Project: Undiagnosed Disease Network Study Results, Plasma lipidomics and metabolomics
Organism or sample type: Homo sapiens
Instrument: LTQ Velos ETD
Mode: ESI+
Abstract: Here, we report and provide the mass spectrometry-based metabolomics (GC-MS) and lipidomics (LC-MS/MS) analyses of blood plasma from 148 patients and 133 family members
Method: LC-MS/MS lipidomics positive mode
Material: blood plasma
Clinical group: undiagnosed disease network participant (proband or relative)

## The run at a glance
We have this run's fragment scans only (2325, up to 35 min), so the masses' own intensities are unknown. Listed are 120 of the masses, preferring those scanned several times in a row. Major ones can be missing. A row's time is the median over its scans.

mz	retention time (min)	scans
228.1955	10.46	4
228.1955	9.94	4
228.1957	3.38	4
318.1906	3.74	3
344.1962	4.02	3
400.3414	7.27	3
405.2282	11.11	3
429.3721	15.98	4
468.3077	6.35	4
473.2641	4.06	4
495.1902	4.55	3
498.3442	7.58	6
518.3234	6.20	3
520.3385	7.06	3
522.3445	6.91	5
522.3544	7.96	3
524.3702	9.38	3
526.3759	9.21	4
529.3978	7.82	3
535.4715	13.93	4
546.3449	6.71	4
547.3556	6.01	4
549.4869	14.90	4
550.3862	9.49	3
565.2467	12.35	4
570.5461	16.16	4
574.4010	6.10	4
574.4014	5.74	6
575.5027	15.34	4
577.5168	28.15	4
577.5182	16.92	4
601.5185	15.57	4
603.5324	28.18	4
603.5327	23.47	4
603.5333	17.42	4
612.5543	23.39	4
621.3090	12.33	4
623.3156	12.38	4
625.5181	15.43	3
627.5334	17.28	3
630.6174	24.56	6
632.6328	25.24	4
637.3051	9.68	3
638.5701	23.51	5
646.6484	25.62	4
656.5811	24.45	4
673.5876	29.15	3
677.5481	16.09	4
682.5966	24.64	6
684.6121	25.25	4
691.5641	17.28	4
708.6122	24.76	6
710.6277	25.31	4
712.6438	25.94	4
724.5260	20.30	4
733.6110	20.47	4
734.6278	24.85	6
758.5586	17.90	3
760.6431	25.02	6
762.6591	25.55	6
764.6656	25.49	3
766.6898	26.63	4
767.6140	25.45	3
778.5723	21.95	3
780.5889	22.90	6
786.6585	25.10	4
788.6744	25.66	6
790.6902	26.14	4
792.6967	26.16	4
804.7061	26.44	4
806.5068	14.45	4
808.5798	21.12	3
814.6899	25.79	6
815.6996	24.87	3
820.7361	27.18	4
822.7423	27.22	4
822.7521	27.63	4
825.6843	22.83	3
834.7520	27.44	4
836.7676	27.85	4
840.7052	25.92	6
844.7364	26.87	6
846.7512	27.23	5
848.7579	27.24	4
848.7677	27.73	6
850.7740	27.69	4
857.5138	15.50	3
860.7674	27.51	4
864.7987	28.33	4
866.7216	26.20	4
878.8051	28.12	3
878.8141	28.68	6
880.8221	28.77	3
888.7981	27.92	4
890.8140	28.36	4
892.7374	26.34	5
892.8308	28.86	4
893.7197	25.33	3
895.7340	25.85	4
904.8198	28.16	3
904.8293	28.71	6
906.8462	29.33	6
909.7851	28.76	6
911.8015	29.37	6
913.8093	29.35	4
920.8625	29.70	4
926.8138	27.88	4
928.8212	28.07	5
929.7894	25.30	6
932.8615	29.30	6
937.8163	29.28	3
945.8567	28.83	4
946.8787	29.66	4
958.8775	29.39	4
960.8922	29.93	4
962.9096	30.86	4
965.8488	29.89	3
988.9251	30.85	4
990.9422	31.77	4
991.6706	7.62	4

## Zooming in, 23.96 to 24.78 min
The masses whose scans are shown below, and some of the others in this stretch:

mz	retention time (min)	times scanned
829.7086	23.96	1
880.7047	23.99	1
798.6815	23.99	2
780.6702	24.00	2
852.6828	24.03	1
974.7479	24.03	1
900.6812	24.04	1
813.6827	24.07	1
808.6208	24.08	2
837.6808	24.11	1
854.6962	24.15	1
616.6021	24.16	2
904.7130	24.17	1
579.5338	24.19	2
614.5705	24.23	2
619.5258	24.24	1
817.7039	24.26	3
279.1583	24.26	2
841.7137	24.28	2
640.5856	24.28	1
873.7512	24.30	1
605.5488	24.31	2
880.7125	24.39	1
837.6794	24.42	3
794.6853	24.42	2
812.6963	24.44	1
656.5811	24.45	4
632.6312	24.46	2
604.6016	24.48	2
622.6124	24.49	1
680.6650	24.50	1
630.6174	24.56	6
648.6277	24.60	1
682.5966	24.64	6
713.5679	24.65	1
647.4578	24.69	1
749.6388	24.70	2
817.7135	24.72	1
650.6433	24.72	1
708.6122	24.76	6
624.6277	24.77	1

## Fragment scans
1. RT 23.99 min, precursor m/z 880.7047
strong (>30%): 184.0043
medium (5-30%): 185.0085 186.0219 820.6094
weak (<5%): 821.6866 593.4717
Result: Tentative composition C52H97NO7P+. The selected precursor is its M+2 isotope peak.

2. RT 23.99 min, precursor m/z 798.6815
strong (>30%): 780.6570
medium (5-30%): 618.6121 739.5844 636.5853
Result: Tentative composition C47H92NO8+. Much of the strong signal is not assigned to this ion.

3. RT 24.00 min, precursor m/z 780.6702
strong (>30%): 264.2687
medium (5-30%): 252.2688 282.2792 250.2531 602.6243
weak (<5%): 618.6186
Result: Likely formula C47H91NO8 ([M+H-H2O]+, ion C47H90NO7+). Confidence 0.99.
Peak assignments: 602.6243 C41H80NO+ (C6H10O6 lost); 282.2792 C18H36NO+; 264.2687 C18H34N+; 252.2688 C17H34N+; 250.2531 C17H32N+

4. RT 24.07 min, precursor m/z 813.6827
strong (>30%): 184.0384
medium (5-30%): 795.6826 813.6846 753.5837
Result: Likely formula C47H93N2O6P ([M+H]+, ion C47H94N2O6P+). Confidence 0.81. Likely class: Sphingolipids.
Peak assignments: 813.6846 C47H94N2O6P+ precursor; 184.0384 C11H6NO2+

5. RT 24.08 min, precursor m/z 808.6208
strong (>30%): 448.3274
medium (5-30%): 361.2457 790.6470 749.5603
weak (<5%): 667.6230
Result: Ion formula C47H87NO7P+; adduct and structure open. This scan alone may not settle the call.

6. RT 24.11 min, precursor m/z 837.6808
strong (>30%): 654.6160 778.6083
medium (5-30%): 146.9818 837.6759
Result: Likely the lipid SM 42:1;O2 (C47H95N2O6P, [M+Na]+). Confidence 0.83.
Peak assignments: 837.6759 C47H95N2NaO6P+ precursor; 778.6083 C44H86NNaO6P+ (C3H9N lost); 146.9818 C2H5NaO4P+

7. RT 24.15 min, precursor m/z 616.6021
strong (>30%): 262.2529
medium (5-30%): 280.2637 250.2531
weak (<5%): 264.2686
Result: Ion formula C41H78NO2+; adduct and structure open. Confidence 0.99. Likely class: Fatty Acyls.
Peak assignments: 280.2637 C18H34NO+; 262.2529 C18H32N+; 250.2531 C17H32N+

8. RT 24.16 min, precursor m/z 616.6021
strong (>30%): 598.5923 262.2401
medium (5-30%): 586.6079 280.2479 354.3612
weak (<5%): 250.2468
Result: Ion formula C41H78NO2+; adduct and structure open. This scan alone may not settle the call.

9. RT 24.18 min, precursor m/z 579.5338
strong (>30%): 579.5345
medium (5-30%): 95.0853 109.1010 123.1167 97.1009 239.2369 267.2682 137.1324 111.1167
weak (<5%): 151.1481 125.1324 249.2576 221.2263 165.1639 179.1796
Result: Ion formula C37H71O4+; adduct and structure open. Confidence 1.00.
Peak assignments: 579.5345 C37H71O4+ precursor; 267.2682 C18H35O+; 249.2576 C18H33+; 239.2369 C16H31O+; 221.2263 C16H29+; 165.1639 C12H21+; 151.1481 C11H19+; 137.1324 C10H17+; 125.1324 C9H17+; 123.1167 C9H15+; 111.1167 C8H15+; 109.1010 C8H13+; 97.1009 C7H13+; 95.0853 C7H11+

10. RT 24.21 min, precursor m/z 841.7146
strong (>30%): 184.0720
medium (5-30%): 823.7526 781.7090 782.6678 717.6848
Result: Fragments are those of a sphingomyelin. Mass fits SM 44:2;O2, C49H97N2O6P, as [M+H]+. Only the total of carbons and double bonds is known.

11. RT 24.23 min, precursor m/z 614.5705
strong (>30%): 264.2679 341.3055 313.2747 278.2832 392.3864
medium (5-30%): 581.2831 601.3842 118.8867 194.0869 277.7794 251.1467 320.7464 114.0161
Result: Tentative composition C37H76NO5+. Confidence 0.85. Likely class: Glycerolipids.
Peak assignments: 341.3055 C21H41O3+; 313.2747 C19H37O3+; 278.2832 C19H36N+; 264.2679 C18H34N+

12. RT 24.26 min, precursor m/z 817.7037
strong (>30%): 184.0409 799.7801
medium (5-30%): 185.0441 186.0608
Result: Tentative composition C47H96N2O6P+. The selected precursor is its M+2 isotope peak.

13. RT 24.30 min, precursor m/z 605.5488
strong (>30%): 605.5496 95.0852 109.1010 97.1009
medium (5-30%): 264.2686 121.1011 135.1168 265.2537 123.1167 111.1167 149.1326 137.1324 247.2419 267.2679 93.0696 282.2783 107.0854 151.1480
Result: Likely formula C39H74O5 ([M+H-H2O]+, ion C39H73O4+). Confidence 0.94.
Peak assignments: 605.5496 C39H73O4+ precursor; 267.2679 C18H35O+; 247.2419 C18H31+; 151.1480 C11H19+; 149.1326 C11H17+; 137.1324 C10H17+; 135.1168 C10H15+; 123.1167 C9H15+; 121.1011 C9H13+; 111.1167 C8H15+; 109.1010 C8H13+; 107.0854 C8H11+; 97.1009 C7H13+; 95.0852 C7H11+; 93.0696 C7H9+

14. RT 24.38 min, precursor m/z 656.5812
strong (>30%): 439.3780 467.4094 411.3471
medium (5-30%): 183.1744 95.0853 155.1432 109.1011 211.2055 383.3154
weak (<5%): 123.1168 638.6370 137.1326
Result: Lipid: TG 36:0 (C39H74O6, [M+NH4]+). Only the total of carbons and double bonds is known.
Peak assignments: 467.4094 C29H55O4+ (C10H23NO2 lost); 439.3780 C27H51O4+; 411.3471 C25H47O4+; 383.3154 C23H43O4+; 211.2055 C14H27O+; 183.1744 C12H23O+; 155.1432 C10H19O+; 123.1168 C9H15+; 109.1011 C8H13+; 95.0853 C7H11+

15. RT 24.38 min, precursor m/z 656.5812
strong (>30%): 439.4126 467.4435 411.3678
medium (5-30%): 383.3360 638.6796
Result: Tentative composition C39H78NO6+.
Peak assignments: 467.4435 C30H59O3+ (C9H19NO3 lost); 439.4126 C28H55O3+

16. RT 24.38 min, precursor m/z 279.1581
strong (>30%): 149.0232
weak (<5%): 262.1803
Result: Likely formula C16H22O4 ([M+H]+, ion C16H23O4+). Confidence 0.77. Likely class: Benzene and substituted derivatives.
Peak assignments: 149.0232 C8H5O3+ (C8H18O lost)
Candidates for C16H22O4 [M+H]+, with the chance of each: Dibutyl phthalate, CCCCOC(=O)c1ccccc1C(=O)OCCCC 0.27; Diisobutyl phthalate, CC(C)COC(=O)c1ccccc1C(=O)OCC(C)C 0.07; Octyl hydrogen phthalate, CCCCCCCCOC(=O)c1ccccc1C(=O)O 0.06; something else 0.60

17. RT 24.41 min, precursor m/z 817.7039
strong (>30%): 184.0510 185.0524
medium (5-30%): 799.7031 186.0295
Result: Tentatively the lipid SM 42:1;O2 (C47H95N2O6P, [M+H]+). The selected precursor is its M+2 isotope peak. Confidence 0.54.

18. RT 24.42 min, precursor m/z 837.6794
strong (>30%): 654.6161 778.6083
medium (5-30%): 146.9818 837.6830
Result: Likely the lipid SM 42:1;O2 (C47H95N2O6P, [M+Na]+). Confidence 0.83.
Peak assignments: 837.6830 C47H95N2NaO6P+ precursor; 778.6083 C44H86NNaO6P+ (C3H9N lost); 146.9818 C2H5NaO4P+

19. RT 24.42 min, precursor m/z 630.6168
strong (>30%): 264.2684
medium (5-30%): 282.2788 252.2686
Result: Tentatively the lipid Cer 42:2;O2 (C42H81NO3, [M+H-H2O]+). Confidence 0.67.
Peak assignments: 282.2788 C18H36NO+; 264.2684 C18H34N+; 252.2686 C17H34N+

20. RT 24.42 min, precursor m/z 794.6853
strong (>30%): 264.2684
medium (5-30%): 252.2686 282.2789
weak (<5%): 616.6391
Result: Likely formula C48H93NO8 ([M+H-H2O]+, ion C48H92NO7+). Confidence 0.99. Likely class: Sphingolipids.
Peak assignments: 616.6391 C42H82NO+ (C6H10O6 lost); 282.2789 C18H36NO+; 264.2684 C18H34N+; 252.2686 C17H34N+

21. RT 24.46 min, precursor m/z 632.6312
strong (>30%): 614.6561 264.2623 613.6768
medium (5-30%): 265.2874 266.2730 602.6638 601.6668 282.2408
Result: Tentative composition C42H82NO2+. Much of the strong signal is not assigned to this ion.

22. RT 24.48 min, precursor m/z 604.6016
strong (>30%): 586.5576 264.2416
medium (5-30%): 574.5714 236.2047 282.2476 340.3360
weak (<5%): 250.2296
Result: Ion formula C40H78NO2+; adduct and structure open. This scan alone may not settle the call. Much of the strong signal is not assigned to this ion.

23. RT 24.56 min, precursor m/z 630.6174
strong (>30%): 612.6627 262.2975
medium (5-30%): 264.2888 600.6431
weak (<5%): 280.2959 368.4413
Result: Ion formula C42H80NO2+; adduct and structure open. This scan alone may not settle the call. Much of the strong signal is not assigned to this ion.

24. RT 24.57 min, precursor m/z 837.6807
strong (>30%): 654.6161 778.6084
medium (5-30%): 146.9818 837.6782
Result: Likely the lipid SM 42:1;O2 (C47H95N2O6P, [M+Na]+). Confidence 0.83.
Peak assignments: 837.6782 C47H95N2NaO6P+ precursor; 778.6084 C44H86NNaO6P+ (C3H9N lost); 146.9818 C2H5NaO4P+

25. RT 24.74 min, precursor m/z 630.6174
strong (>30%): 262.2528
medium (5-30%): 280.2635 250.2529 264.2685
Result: Tentatively the lipid Cer 42:2;O2 (C42H81NO3, [M+H-H2O]+). Confidence 0.65.
Peak assignments: 280.2635 C18H34NO+; 264.2685 C18H34N+; 262.2528 C18H32N+; 250.2529 C17H32N+

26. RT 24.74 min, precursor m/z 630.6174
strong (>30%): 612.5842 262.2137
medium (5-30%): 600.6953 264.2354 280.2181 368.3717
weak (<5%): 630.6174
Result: Likely the lipid Cer 42:2;O2 (C42H81NO3, [M+H-H2O]+). This scan alone may not settle the call. Confidence 0.80.
Peak assignments: 630.6174 C42H80NO2+ precursor; 612.5842 C42H76O2+•

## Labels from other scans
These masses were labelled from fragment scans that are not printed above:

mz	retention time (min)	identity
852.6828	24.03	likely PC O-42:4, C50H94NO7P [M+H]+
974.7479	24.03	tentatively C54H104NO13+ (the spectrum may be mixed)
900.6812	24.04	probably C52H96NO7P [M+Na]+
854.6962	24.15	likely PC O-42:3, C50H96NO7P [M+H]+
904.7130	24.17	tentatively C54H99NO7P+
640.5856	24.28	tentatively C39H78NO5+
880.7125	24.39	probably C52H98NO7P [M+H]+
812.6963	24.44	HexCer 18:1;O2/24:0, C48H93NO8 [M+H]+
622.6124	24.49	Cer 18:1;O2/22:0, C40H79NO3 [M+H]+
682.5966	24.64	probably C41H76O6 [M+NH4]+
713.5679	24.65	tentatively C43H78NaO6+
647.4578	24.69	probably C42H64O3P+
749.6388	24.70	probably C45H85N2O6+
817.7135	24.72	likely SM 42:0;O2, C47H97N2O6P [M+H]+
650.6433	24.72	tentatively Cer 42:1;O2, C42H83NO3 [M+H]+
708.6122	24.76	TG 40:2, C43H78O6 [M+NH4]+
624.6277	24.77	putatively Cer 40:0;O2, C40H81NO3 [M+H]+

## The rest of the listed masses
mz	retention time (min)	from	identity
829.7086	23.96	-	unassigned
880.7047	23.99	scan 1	perhaps an isotope peak of C52H97NO7P+
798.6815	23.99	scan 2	tentatively C47H92NO8+ (the spectrum may be mixed)
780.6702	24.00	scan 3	probably C47H91NO8 [M+H-H2O]+
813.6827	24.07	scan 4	probably C47H93N2O6P [M+H]+
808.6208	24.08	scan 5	probably C47H87NO7P+
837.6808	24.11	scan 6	likely SM 42:1;O2, C47H95N2O6P [M+Na]+
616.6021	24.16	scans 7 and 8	C41H78NO2+
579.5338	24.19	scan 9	C37H71O4+
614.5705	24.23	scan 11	tentatively C37H76NO5+
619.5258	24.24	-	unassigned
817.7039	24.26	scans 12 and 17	perhaps an isotope peak of C47H96N2O6P+
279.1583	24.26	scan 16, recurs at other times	probably C16H22O4 [M+H]+ (perhaps background, or a peak's tail)
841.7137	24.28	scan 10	SM 44:2;O2, C49H97N2O6P [M+H]+
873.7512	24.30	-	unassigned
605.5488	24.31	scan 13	probably C39H74O5 [M+H-H2O]+
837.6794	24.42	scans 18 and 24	likely SM 42:1;O2, C47H95N2O6P [M+Na]+
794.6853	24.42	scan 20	probably C48H93NO8 [M+H-H2O]+
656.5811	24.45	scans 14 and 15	TG 36:0, C39H74O6 [M+NH4]+
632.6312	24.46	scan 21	tentatively C42H82NO2+ (the spectrum may be mixed)
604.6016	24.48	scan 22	probably C40H78NO2+ (the spectrum may be mixed)
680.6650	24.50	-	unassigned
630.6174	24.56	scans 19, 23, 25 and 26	likely Cer 42:2;O2, C42H81NO3 [M+H-H2O]+
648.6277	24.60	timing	probably [M+H]+ of the molecule that gives 630.6174 (likely Cer 42:2;O2)

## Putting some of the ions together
- At 24.56 min, 2 masses probably come from one molecule, likely Cer 42:2;O2 (C42H81NO3): 630.6174 [M+H-H2O]+ and 648.6277 [M+H]+.